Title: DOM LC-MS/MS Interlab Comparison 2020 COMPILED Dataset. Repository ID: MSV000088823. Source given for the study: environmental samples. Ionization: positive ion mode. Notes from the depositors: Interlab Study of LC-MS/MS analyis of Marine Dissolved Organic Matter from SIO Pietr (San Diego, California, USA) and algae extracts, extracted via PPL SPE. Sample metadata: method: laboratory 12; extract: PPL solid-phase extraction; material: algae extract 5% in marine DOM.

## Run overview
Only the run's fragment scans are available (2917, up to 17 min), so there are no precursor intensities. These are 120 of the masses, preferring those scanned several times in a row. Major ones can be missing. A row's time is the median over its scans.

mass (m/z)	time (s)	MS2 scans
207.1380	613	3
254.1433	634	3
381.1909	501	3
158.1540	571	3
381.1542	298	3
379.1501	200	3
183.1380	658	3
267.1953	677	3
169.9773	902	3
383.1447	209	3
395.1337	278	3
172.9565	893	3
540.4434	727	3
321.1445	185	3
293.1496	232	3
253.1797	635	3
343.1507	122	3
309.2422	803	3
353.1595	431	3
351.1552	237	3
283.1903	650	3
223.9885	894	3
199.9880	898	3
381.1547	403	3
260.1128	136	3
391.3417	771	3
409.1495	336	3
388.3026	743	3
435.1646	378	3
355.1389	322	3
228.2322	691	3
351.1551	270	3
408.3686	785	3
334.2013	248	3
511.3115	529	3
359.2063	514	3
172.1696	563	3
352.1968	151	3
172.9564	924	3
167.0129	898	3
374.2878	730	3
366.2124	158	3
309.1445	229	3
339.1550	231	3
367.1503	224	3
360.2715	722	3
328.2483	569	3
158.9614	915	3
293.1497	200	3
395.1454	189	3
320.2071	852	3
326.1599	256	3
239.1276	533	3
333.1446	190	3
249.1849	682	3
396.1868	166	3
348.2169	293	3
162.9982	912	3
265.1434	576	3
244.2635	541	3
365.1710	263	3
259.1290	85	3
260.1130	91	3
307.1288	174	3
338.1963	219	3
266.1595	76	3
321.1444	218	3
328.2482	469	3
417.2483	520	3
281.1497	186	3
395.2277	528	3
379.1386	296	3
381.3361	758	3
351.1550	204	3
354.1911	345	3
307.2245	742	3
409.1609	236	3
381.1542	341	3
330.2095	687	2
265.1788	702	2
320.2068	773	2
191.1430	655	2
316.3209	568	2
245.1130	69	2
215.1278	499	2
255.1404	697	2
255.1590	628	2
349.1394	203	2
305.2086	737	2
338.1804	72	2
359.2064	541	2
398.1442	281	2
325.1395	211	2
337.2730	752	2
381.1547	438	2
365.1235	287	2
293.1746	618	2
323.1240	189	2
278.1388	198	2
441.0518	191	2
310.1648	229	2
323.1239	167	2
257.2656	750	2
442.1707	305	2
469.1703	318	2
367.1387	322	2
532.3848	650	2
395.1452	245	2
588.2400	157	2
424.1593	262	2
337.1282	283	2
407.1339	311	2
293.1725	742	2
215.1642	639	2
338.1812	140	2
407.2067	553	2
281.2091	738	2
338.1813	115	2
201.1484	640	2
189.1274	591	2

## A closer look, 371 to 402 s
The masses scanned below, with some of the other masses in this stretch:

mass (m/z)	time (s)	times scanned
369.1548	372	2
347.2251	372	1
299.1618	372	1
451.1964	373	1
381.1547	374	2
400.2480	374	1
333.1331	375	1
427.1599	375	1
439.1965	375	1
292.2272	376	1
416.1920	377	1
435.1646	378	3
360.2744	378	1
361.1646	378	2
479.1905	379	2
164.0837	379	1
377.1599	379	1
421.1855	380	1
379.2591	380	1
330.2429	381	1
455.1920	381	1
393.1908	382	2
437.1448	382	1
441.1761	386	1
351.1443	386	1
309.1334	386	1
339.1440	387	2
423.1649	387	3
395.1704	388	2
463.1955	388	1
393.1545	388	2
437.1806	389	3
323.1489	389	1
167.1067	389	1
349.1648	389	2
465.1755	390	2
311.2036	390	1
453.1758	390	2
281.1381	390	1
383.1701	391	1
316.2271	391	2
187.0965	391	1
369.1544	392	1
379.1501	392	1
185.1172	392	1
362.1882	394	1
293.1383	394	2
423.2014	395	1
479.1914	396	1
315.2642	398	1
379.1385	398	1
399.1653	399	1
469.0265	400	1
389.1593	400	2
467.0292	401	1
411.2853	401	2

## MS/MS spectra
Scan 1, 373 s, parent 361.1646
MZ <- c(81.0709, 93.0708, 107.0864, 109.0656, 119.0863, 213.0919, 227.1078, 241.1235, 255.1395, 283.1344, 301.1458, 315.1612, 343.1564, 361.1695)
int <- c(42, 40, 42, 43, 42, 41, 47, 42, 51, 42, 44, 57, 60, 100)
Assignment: Ion formula C20H25O6+; adduct and structure open. (p = 1.00).
Assigned peaks: m/z 81.0709 C6H9+ | m/z 93.0708 C7H9+ | m/z 107.0864 C8H11+ | m/z 109.0656 C7H9O+ | m/z 119.0863 C9H11+ | m/z 213.0919 C14H13O2+ (loss of C6H12O4) | m/z 227.1078 C15H15O2+ (loss of C5H10O4) | m/z 241.1235 C16H17O2+ (loss of C4H8O4) | m/z 255.1395 C17H19O2+ (loss of C3H6O4) | m/z 283.1344 C18H19O3+ (loss of C2H6O3) | m/z 301.1458 C18H21O4+ (loss of C2H4O2) | m/z 315.1612 C19H23O4+ (loss of CH2O2) | m/z 343.1564 C20H23O5+ (loss of H2O) | m/z 361.1695 C20H25O6+ precursor

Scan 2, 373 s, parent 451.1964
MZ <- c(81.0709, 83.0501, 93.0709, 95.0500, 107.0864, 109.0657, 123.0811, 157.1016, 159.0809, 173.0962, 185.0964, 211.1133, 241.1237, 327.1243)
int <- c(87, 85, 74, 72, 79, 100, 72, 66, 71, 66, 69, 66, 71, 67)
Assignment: Ion formula C23H31O9+; adduct and structure open. (p = 0.99).
Assigned peaks: m/z 81.0709 C6H9+ | m/z 83.0501 C5H7O+ | m/z 93.0709 C7H9+ | m/z 95.0500 C6H7O+ | m/z 107.0864 C8H11+ | m/z 109.0657 C7H9O+ | m/z 157.1016 C12H13+ | m/z 159.0809 C11H11O+ | m/z 211.1133 C15H15O+ | m/z 241.1237 C16H17O2+

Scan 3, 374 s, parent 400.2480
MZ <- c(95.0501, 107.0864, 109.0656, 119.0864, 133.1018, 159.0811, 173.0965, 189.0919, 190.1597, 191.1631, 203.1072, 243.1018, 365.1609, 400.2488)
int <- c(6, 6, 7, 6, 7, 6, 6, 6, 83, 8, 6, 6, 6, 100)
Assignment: Tentative composition C24H34NO4+. (p = 0.51).
Assigned peaks: m/z 95.0501 C6H7O+ | m/z 107.0864 C8H11+ | m/z 109.0656 C7H9O+ | m/z 119.0864 C9H11+ | m/z 159.0811 C11H11O+ | m/z 173.0965 C12H13O+ | m/z 189.0919 C12H13O2+ | m/z 190.1597 C13H20N+ | m/z 203.1072 C13H15O2+ (loss of C11H19NO2) | m/z 400.2488 C24H34NO4+ precursor

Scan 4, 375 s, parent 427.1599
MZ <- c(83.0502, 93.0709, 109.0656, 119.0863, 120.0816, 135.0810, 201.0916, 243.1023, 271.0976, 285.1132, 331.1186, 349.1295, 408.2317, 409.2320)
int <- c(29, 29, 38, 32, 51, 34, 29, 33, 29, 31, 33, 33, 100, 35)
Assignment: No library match. Formula: undetermined. Fragments with one fitting formula: 120.0816 C8H10N+, 119.0863 C9H11+, 109.0656 C7H9O+, 93.0709 C7H9+, 83.0502 C5H7O+. Often a marker: 120.0816 (phenylalanine immonium); isomers are possible.

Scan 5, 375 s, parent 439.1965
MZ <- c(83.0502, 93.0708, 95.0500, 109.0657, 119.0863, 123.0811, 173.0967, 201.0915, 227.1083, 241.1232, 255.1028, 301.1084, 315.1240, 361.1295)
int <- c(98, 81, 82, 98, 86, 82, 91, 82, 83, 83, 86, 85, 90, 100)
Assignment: Tentative composition C22H31O9+. (p = 0.80).
Assigned peaks: m/z 83.0502 C5H7O+ | m/z 93.0708 C7H9+ | m/z 95.0500 C6H7O+ | m/z 109.0657 C7H9O+ | m/z 119.0863 C9H11+ | m/z 173.0967 C12H13O+ | m/z 201.0915 C13H13O2+ | m/z 227.1083 C15H15O2+ | m/z 241.1232 C16H17O2+ (loss of C6H14O7)

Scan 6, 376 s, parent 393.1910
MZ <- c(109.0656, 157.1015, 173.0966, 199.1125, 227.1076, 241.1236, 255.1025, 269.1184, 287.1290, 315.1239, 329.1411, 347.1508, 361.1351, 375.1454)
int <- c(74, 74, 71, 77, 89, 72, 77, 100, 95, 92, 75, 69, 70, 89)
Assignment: C21H29O7+; most likely C21H28O7 as [M+H]+. No structure assigned. (p = 0.86).
Assigned peaks: m/z 109.0656 C7H9O+ | m/z 157.1015 C12H13+ | m/z 173.0966 C12H13O+ | m/z 199.1125 C14H15O+ (loss of C7H14O6) | m/z 227.1076 C15H15O2+ (loss of C6H14O5) | m/z 241.1236 C16H17O2+ (loss of C5H12O5) | m/z 287.1290 C17H19O4+ (loss of C4H10O3) | m/z 329.1411 C19H21O5+ | m/z 347.1508 C19H23O6+ (loss of C2H6O)

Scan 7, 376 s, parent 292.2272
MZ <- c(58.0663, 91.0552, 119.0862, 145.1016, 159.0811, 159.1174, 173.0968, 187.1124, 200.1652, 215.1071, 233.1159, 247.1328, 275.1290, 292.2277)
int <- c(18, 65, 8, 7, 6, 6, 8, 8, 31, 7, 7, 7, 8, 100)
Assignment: C18H30NO2+; most likely C18H30NO2 as [M]+. No structure assigned. (p = 0.86).
Assigned peaks: m/z 58.0663 C3H8N+ | m/z 91.0552 C7H7+ | m/z 119.0862 C9H11+ (loss of C9H19NO2) | m/z 159.0811 C11H11O+ | m/z 159.1174 C12H15+ (loss of C6H15NO2) | m/z 200.1652 C11H22NO2+ (loss of C7H8) | m/z 292.2277 C18H30NO2+ precursor
Chance of each structure for C18H30NO2 [M]+: C[N+](C)(CCCCCCCCC(=O)O)Cc1ccccc1 (in silico) (0.10) | none of these (0.90)

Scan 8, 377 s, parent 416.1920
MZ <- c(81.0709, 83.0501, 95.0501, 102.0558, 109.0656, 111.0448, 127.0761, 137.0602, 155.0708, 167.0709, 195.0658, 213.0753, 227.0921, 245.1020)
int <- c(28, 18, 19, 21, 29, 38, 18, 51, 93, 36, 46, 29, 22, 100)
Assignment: Tentative composition C19H30NO9+. (p = 0.80).
Assigned peaks: m/z 81.0709 C6H9+ | m/z 83.0501 C5H7O+ | m/z 95.0501 C6H7O+ | m/z 109.0656 C7H9O+ | m/z 111.0448 C6H7O2+ | m/z 127.0761 C7H11O2+ | m/z 137.0602 C8H9O2+ | m/z 155.0708 C8H11O3+ | m/z 167.0709 C9H11O3+ | m/z 195.0658 C10H11O4+ | m/z 227.0921 C11H15O5+ (loss of C8H15NO4)

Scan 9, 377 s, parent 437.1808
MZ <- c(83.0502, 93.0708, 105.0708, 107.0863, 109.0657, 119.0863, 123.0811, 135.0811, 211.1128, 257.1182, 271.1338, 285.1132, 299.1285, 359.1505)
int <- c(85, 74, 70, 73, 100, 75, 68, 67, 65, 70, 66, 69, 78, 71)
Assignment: C22H29O9+; most likely C22H28O9 as [M+H]+. No structure assigned. (p = 0.83).
Assigned peaks: m/z 83.0502 C5H7O+ | m/z 93.0708 C7H9+ | m/z 105.0708 C8H9+ | m/z 107.0863 C8H11+ | m/z 109.0657 C7H9O+ | m/z 119.0863 C9H11+ | m/z 211.1128 C15H15O+ | m/z 257.1182 C16H17O3+ (loss of C6H12O6) | m/z 285.1132 C17H17O4+ (loss of C5H12O5) | m/z 359.1505 C20H23O6+ (loss of C2H6O3)

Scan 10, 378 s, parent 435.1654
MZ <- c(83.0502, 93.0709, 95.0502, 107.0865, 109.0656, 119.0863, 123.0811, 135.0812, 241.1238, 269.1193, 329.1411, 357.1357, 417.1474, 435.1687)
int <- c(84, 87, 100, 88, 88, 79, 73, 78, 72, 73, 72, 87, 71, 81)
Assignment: C22H27O9+; most likely C22H26O9 as [M+H]+. No structure assigned. (p = 0.92).
Assigned peaks: m/z 83.0502 C5H7O+ | m/z 93.0709 C7H9+ | m/z 95.0502 C6H7O+ | m/z 107.0865 C8H11+ | m/z 109.0656 C7H9O+ | m/z 119.0863 C9H11+ | m/z 241.1238 C16H17O2+ (loss of C6H10O7) | m/z 269.1193 C17H17O3+ (loss of C5H10O6) | m/z 329.1411 C19H21O5+ (loss of C3H6O4) | m/z 357.1357 C20H21O6+ (loss of C2H6O3) | m/z 435.1687 C22H27O9+ precursor

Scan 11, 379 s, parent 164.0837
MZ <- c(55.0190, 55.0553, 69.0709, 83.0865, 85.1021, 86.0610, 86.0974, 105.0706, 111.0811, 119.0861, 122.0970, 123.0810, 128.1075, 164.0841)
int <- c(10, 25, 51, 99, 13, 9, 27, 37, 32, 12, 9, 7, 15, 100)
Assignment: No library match. Formula: undetermined. Losses from the precursor: HCl to 128.1075. Fragments with one fitting formula: 128.1075 C7H14NO+, 119.0861 C9H11+, 111.0811 C7H11O+, 105.0706 C8H9+, 86.0974 C5H12N+, 86.0610 C4H8NO+, 85.1021 C6H13+, 83.0865 C6H11+. Often a marker: 86.0974 (leucine or isoleucine immonium); isomers are possible.

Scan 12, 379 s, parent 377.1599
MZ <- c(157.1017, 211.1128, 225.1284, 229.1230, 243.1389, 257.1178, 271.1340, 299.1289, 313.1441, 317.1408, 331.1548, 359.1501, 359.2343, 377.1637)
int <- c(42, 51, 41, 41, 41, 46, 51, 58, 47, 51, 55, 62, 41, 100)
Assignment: Ion formula C20H25O7+; adduct and structure open. (p = 1.00).
Assigned peaks: m/z 157.1017 C12H13+ | m/z 211.1128 C15H15O+ (loss of C5H10O6) | m/z 225.1284 C16H17O+ (loss of C4H8O6) | m/z 229.1230 C15H17O2+ (loss of C5H8O5) | m/z 243.1389 C16H19O2+ (loss of C4H6O5) | m/z 271.1340 C17H19O3+ (loss of C3H6O4) | m/z 299.1289 C18H19O4+ (loss of C2H6O3) | m/z 317.1408 C18H21O5+ (loss of C2H4O2) | m/z 377.1637 C20H25O7+ precursor

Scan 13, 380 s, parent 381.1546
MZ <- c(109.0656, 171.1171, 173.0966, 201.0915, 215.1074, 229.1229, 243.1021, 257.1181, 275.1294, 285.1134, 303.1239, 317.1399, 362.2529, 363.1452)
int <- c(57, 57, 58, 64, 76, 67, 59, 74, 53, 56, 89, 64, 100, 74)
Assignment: C19H25O8+; most likely C19H24O8 as [M+H]+. No structure assigned. (p = 0.95).
Assigned peaks: m/z 109.0656 C7H9O+ | m/z 171.1171 C13H15+ | m/z 173.0966 C12H13O+ | m/z 201.0915 C13H13O2+ (loss of C6H12O6) | m/z 215.1074 C14H15O2+ (loss of C5H10O6) | m/z 257.1181 C16H17O3+ (loss of C3H8O5) | m/z 275.1294 C16H19O4+ (loss of C3H6O4) | m/z 285.1134 C17H17O4+ | m/z 303.1239 C17H19O5+ (loss of C2H6O3) | m/z 317.1399 C18H21O5+ (loss of CH2O2 + H2O)

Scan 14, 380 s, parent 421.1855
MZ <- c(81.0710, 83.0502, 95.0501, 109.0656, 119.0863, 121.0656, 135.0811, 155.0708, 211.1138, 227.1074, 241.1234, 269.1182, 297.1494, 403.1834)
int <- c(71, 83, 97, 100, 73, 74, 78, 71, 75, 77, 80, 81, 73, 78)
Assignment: C22H29O8+; most likely C22H28O8 as [M+H]+. No structure assigned. (p = 0.90).
Assigned peaks: m/z 81.0710 C6H9+ | m/z 83.0502 C5H7O+ | m/z 95.0501 C6H7O+ | m/z 109.0656 C7H9O+ | m/z 119.0863 C9H11+ | m/z 121.0656 C8H9O+ | m/z 155.0708 C8H11O3+ | m/z 211.1138 C15H15O+ | m/z 227.1074 C15H15O2+ (loss of C7H14O6) | m/z 241.1234 C16H17O2+ (loss of C6H12O6) | m/z 269.1182 C17H17O3+ (loss of C5H12O5)

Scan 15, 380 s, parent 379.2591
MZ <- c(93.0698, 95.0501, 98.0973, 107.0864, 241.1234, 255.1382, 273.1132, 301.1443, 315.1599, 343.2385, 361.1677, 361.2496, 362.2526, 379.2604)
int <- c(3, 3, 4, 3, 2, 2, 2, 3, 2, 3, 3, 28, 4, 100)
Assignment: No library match. Formula: undetermined. Fragments with one fitting formula: 107.0864 C8H11+, 98.0973 C6H12N+, 95.0501 C6H7O+.

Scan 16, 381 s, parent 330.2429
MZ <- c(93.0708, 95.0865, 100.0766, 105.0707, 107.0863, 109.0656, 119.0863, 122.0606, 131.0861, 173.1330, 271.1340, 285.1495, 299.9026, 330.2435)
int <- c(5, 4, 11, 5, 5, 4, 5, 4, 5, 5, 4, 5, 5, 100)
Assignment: Tentative composition C21H32NO2+. (p = 0.58).
Assigned peaks: m/z 93.0708 C7H9+ | m/z 95.0865 C7H11+ | m/z 100.0766 C5H10NO+ | m/z 105.0707 C8H9+ | m/z 107.0863 C8H11+ | m/z 109.0656 C7H9O+ | m/z 119.0863 C9H11+ | m/z 122.0606 C7H8NO+ | m/z 131.0861 C10H11+ (loss of C11H21NO2) | m/z 173.1330 C13H17+ (loss of C8H15NO2) | m/z 330.2435 C21H32NO2+ precursor

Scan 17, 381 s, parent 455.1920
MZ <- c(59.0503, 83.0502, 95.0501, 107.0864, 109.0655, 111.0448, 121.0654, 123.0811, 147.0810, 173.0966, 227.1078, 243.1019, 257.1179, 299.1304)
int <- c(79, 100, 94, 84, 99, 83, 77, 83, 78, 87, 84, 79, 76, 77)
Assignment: C22H31O10+; most likely C22H30O10 as [M+H]+. No structure assigned. (p = 0.83).
Assigned peaks: m/z 59.0503 C3H7O+ | m/z 83.0502 C5H7O+ | m/z 95.0501 C6H7O+ | m/z 107.0864 C8H11+ | m/z 109.0655 C7H9O+ | m/z 111.0448 C6H7O2+ | m/z 121.0654 C8H9O+ | m/z 147.0810 C10H11O+ | m/z 173.0966 C12H13O+ | m/z 227.1078 C15H15O2+

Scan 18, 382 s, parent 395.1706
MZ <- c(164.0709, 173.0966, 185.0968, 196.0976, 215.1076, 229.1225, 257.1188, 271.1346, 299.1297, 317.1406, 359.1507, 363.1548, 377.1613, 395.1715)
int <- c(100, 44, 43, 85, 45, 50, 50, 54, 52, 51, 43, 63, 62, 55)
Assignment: C20H27O8+; most likely C20H26O8 as [M+H]+. No structure assigned. (p = 0.95).
Assigned peaks: m/z 173.0966 C12H13O+ | m/z 185.0968 C13H13O+ | m/z 215.1076 C14H15O2+ (loss of C6H12O6) | m/z 257.1188 C16H17O3+ (loss of C4H10O5) | m/z 271.1346 C17H19O3+ (loss of C3H8O5) | m/z 299.1297 C18H19O4+ | m/z 317.1406 C18H21O5+ (loss of C2H6O3) | m/z 359.1507 C20H23O6+ (loss of 2 H2O) | m/z 377.1613 C20H25O7+ (loss of H2O) | m/z 395.1715 C20H27O8+ precursor

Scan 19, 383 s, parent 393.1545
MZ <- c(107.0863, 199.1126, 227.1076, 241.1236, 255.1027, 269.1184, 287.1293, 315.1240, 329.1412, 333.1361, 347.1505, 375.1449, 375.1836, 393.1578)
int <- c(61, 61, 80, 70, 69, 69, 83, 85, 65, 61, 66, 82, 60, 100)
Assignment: Ion formula C20H25O8+; adduct and structure open. (p = 1.00).
Assigned peaks: m/z 107.0863 C8H11+ | m/z 199.1126 C14H15O+ (loss of C6H10O7) | m/z 227.1076 C15H15O2+ (loss of C5H10O6) | m/z 241.1236 C16H17O2+ (loss of C4H8O6) | m/z 255.1027 C16H15O3+ (loss of C4H10O5) | m/z 269.1184 C17H17O3+ (loss of C3H8O5) | m/z 287.1293 C17H19O4+ (loss of C3H6O4) | m/z 315.1240 C18H19O5+ (loss of C2H6O3) | m/z 329.1412 C19H21O5+ (loss of CH2O2 + H2O) | m/z 333.1361 C18H21O6+ (loss of C2H4O2) | m/z 347.1505 C19H23O6+ (loss of CH2O2) | m/z 393.1578 C20H25O8+ precursor

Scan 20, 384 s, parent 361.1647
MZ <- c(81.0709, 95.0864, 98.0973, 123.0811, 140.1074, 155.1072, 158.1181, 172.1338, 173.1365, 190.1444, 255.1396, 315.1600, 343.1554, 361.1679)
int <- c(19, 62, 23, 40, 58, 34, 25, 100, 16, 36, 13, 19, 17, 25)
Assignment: C20H25O6+; most likely C20H24O6 as [M+H]+. No structure assigned.

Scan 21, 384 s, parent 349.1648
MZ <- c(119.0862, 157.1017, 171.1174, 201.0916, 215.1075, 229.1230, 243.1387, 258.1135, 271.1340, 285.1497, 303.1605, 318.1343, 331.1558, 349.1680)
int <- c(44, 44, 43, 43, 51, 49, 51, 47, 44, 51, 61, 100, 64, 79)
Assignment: C19H25O6+; most likely C19H24O6 as [M+H]+. No structure assigned. (p = 0.90).
Assigned peaks: m/z 119.0862 C9H11+ | m/z 157.1017 C12H13+ (loss of C7H12O6) | m/z 171.1174 C13H15+ (loss of C6H10O6) | m/z 201.0916 C13H13O2+ (loss of C6H12O4) | m/z 215.1075 C14H15O2+ (loss of C5H10O4) | m/z 229.1230 C15H17O2+ (loss of C4H8O4) | m/z 243.1387 C16H19O2+ (loss of C3H6O4) | m/z 271.1340 C17H19O3+ (loss of C2H6O3) | m/z 285.1497 C18H21O3+ (loss of CH2O2 + H2O) | m/z 303.1605 C18H23O4+ (loss of CH2O2) | m/z 331.1558 C19H23O5+ (loss of H2O) | m/z 349.1680 C19H25O6+ precursor

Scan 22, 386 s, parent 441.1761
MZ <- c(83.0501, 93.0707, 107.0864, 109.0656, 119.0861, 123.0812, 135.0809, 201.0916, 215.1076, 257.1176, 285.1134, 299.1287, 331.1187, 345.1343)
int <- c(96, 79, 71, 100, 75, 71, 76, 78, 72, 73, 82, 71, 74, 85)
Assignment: C21H29O10+; most likely C21H28O10 as [M+H]+. No structure assigned. (p = 0.88).
Assigned peaks: m/z 83.0501 C5H7O+ | m/z 93.0707 C7H9+ | m/z 107.0864 C8H11+ | m/z 109.0656 C7H9O+ | m/z 119.0861 C9H11+ | m/z 201.0916 C13H13O2+ | m/z 215.1076 C14H15O2+

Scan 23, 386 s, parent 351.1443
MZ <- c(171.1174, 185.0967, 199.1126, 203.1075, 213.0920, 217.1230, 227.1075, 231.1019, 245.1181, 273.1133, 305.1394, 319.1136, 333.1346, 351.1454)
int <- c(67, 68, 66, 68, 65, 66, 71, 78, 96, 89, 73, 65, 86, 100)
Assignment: Tentative composition C18H23O7+. (p = 0.79).
Assigned peaks: m/z 171.1174 C13H15+ (loss of C5H8O7) | m/z 185.0967 C13H13O+ (loss of C5H10O6) | m/z 199.1126 C14H15O+ (loss of C4H8O6) | m/z 203.1075 C13H15O2+ (loss of C5H8O5) | m/z 213.0920 C14H13O2+ (loss of C4H10O5) | m/z 217.1230 C14H17O2+ (loss of C4H6O5) | m/z 227.1075 C15H15O2+ (loss of C3H8O5) | m/z 245.1181 C15H17O3+ (loss of C3H6O4) | m/z 273.1133 C16H17O4+ (loss of C2H6O3) | m/z 351.1454 C18H23O7+ precursor

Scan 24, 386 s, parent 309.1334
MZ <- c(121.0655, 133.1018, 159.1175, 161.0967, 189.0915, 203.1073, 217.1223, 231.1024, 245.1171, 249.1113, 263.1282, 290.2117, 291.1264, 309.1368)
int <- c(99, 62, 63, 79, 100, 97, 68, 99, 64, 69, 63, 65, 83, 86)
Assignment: C16H21O6+; most likely C16H20O6 as [M+H]+. No structure assigned. (p = 0.95).
Assigned peaks: m/z 121.0655 C8H9O+ (loss of C8H12O5) | m/z 159.1175 C12H15+ (loss of C4H6O6) | m/z 161.0967 C11H13O+ (loss of C5H8O5) | m/z 189.0915 C12H13O2+ (loss of C4H8O4) | m/z 203.1073 C13H15O2+ (loss of C3H6O4) | m/z 231.1024 C14H15O3+ (loss of C2H6O3) | m/z 309.1368 C16H21O6+ precursor

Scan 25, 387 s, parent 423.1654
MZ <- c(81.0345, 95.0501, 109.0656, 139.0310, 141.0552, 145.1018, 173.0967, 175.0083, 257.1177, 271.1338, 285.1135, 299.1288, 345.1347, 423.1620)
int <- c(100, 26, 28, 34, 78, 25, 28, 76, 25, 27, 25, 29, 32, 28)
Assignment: C21H27O9+; most likely C21H26O9 as [M+H]+. No structure assigned. (p = 0.88).
Assigned peaks: m/z 81.0345 C5H5O+ | m/z 95.0501 C6H7O+ | m/z 109.0656 C7H9O+ | m/z 141.0552 C7H9O3+ | m/z 173.0967 C12H13O+ | m/z 285.1135 C17H17O4+ (loss of C4H10O5) | m/z 345.1347 C19H21O6+ (loss of C2H6O3)

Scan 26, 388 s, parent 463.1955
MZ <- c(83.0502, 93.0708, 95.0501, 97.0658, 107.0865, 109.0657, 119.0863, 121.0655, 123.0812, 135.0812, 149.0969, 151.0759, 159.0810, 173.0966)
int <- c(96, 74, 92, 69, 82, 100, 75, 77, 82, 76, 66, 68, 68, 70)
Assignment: C24H31O9+; most likely C24H30O9 as [M+H]+. No structure assigned. (p = 0.70).
Assigned peaks: m/z 83.0502 C5H7O+ | m/z 93.0708 C7H9+ | m/z 95.0501 C6H7O+ | m/z 97.0658 C6H9O+ | m/z 107.0865 C8H11+ | m/z 109.0657 C7H9O+ | m/z 119.0863 C9H11+ | m/z 121.0655 C8H9O+ | m/z 149.0969 C10H13O+ | m/z 151.0759 C9H11O2+ | m/z 159.0810 C11H11O+ | m/z 173.0966 C12H13O+

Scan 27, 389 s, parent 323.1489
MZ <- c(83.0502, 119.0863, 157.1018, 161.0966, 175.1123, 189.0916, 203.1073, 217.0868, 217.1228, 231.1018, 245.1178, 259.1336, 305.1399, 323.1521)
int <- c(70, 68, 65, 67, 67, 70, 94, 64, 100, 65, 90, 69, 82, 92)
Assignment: C17H23O6+; most likely C17H22O6 as [M+H]+. No structure assigned. (p = 0.90).
Assigned peaks: m/z 83.0502 C5H7O+ | m/z 119.0863 C9H11+ | m/z 157.1018 C12H13+ (loss of C5H10O6) | m/z 161.0966 C11H13O+ (loss of C6H10O5) | m/z 175.1123 C12H15O+ (loss of C5H8O5) | m/z 189.0916 C12H13O2+ (loss of C5H10O4) | m/z 203.1073 C13H15O2+ (loss of C4H8O4) | m/z 217.0868 C13H13O3+ (loss of C4H10O3) | m/z 305.1399 C17H21O5+ (loss of H2O) | m/z 323.1521 C17H23O6+ precursor

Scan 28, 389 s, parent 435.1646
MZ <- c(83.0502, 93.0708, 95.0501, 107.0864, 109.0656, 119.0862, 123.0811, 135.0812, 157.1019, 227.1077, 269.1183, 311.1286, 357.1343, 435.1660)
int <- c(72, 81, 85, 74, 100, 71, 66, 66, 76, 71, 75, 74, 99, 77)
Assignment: C22H27O9+; most likely C22H26O9 as [M+H]+. No structure assigned. (p = 0.90).
Assigned peaks: m/z 83.0502 C5H7O+ | m/z 93.0708 C7H9+ | m/z 95.0501 C6H7O+ | m/z 107.0864 C8H11+ | m/z 109.0656 C7H9O+ | m/z 119.0862 C9H11+ | m/z 157.1019 C12H13+ | m/z 227.1077 C15H15O2+ | m/z 269.1183 C17H17O3+ (loss of C5H10O6) | m/z 435.1660 C22H27O9+ precursor

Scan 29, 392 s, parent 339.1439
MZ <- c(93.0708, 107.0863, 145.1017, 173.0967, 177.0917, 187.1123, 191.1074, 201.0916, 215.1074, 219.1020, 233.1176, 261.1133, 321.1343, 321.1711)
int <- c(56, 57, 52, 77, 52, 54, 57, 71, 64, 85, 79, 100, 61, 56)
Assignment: Ion formula C17H23O7+; adduct and structure open. (p = 1.00).
Assigned peaks: m/z 93.0708 C7H9+ | m/z 107.0863 C8H11+ | m/z 173.0967 C12H13O+ (loss of C5H10O6) | m/z 177.0917 C11H13O2+ (loss of C6H10O5) | m/z 187.1123 C13H15O+ (loss of C4H8O6) | m/z 191.1074 C12H15O2+ (loss of C5H8O5) | m/z 201.0916 C13H13O2+ (loss of C4H10O5) | m/z 215.1074 C14H15O2+ (loss of C3H8O5) | m/z 261.1133 C15H17O4+ (loss of C2H6O3)

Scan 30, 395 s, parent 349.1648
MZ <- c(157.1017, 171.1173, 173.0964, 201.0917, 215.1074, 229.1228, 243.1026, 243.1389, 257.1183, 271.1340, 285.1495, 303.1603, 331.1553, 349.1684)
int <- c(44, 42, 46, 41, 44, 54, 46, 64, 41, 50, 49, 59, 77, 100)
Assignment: Ion formula C19H25O6+; adduct and structure open. (p = 1.00).
Assigned peaks: m/z 157.1017 C12H13+ (loss of C7H12O6) | m/z 171.1173 C13H15+ (loss of C6H10O6) | m/z 173.0964 C12H13O+ (loss of C7H12O5) | m/z 201.0917 C13H13O2+ (loss of C6H12O4) | m/z 215.1074 C14H15O2+ (loss of C5H10O4) | m/z 243.1026 C15H15O3+ (loss of C4H10O3) | m/z 243.1389 C16H19O2+ (loss of C3H6O4) | m/z 257.1183 C16H17O3+ (loss of C3H8O3) | m/z 271.1340 C17H19O3+ (loss of C2H6O3) | m/z 303.1603 C18H23O4+ (loss of CH2O2) | m/z 331.1553 C19H23O5+ (loss of H2O) | m/z 349.1684 C19H25O6+ precursor

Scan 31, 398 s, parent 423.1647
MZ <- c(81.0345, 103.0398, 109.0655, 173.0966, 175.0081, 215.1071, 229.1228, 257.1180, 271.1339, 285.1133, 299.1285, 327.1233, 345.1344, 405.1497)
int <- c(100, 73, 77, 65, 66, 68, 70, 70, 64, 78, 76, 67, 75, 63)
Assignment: Ion formula C21H27O9+; adduct and structure open. (p = 0.99).
Assigned peaks: m/z 81.0345 C5H5O+ | m/z 103.0398 C4H7O3+ | m/z 109.0655 C7H9O+ | m/z 173.0966 C12H13O+ | m/z 271.1339 C17H19O3+ (loss of C4H8O6) | m/z 285.1133 C17H17O4+ (loss of C4H10O5)

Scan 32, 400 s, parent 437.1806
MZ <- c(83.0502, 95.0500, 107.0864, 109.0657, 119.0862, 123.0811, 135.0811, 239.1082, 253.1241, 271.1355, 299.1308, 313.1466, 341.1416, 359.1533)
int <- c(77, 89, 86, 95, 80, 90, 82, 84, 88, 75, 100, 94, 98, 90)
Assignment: C22H29O9+; most likely C22H28O9 as [M+H]+. No structure assigned. (p = 0.83).
Assigned peaks: m/z 83.0502 C5H7O+ | m/z 95.0500 C6H7O+ | m/z 107.0864 C8H11+ | m/z 109.0657 C7H9O+ | m/z 119.0862 C9H11+ | m/z 239.1082 C16H15O2+ (loss of C6H14O7) | m/z 253.1241 C17H17O2+ (loss of C5H12O7) | m/z 271.1355 C17H19O3+ (loss of C5H10O6) | m/z 299.1308 C18H19O4+ (loss of C4H10O5) | m/z 313.1466 C19H21O4+ (loss of C3H8O5) | m/z 341.1416 C20H21O5+

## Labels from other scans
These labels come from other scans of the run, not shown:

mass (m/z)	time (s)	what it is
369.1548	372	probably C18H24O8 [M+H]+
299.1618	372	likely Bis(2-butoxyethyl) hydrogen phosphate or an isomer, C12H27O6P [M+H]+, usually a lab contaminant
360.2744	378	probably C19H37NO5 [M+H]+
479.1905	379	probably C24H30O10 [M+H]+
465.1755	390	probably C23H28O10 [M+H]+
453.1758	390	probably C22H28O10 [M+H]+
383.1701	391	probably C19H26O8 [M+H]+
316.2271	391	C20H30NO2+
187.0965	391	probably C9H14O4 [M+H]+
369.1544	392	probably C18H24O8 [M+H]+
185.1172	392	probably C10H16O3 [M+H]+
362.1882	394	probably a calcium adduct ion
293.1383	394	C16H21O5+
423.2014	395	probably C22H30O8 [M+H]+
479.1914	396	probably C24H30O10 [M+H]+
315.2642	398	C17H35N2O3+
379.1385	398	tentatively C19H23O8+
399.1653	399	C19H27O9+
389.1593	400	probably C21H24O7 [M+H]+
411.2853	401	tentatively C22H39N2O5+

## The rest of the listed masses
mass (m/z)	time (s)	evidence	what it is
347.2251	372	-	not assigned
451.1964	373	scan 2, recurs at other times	C23H31O9+ (perhaps background, or a peak's tail)
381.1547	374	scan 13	probably C19H24O8 [M+H]+
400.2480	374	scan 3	tentatively C24H34NO4+
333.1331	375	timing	probably [M+H-2H2O]+ of the molecule that gives 369.1548 (C18H24O8)
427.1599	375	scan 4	not assigned
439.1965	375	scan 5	tentatively C22H31O9+
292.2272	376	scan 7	probably C18H30NO2 [M]+
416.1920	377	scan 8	tentatively C19H30NO9+
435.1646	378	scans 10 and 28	probably C22H26O9 [M+H]+
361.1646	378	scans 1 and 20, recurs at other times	probably C20H24O6 [M+H]+ (perhaps background, or a peak's tail)
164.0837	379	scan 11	not assigned
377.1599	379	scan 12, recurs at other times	C20H25O7+ (perhaps background, or a peak's tail)
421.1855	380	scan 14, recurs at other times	probably C22H28O8 [M+H]+ (perhaps background, or a peak's tail)
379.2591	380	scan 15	not assigned
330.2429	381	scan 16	tentatively C21H32NO2+
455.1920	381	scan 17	probably C22H30O10 [M+H]+
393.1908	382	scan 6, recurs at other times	probably C21H28O7 [M+H]+ (perhaps background, or a peak's tail)
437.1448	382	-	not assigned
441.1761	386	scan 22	probably C21H28O10 [M+H]+
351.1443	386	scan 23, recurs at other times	tentatively C18H23O7+ (perhaps background, or a peak's tail)
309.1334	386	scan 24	probably C16H20O6 [M+H]+
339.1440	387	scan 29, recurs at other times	C17H23O7+ (perhaps background, or a peak's tail)
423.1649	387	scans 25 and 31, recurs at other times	probably C21H26O9 [M+H]+ (perhaps background, or a peak's tail)
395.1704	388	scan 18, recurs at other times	probably C20H26O8 [M+H]+ (perhaps background, or a peak's tail)
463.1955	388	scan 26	probably C24H30O9 [M+H]+
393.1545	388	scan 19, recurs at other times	C20H25O8+ (perhaps background, or a peak's tail)
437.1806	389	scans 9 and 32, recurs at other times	probably C22H28O9 [M+H]+ (perhaps background, or a peak's tail)
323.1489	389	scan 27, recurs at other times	probably C17H22O6 [M+H]+ (perhaps background, or a peak's tail)
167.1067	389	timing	probably [M+H-H2O]+ of the molecule that gives 185.1172 (C10H16O3)
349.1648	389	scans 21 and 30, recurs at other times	probably C19H24O6 [M+H]+ (perhaps background, or a peak's tail)
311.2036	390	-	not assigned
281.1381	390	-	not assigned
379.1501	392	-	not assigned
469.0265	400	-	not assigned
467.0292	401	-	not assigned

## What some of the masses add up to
- At 372 s, 2 masses probably come from one molecule, C18H24O8: 369.1548 [M+H]+ and 333.1331 [M+H-2H2O]+.
- At 392 s, 2 masses probably come from one molecule, C10H16O3: 185.1172 [M+H]+ and 167.1067 [M+H-H2O]+.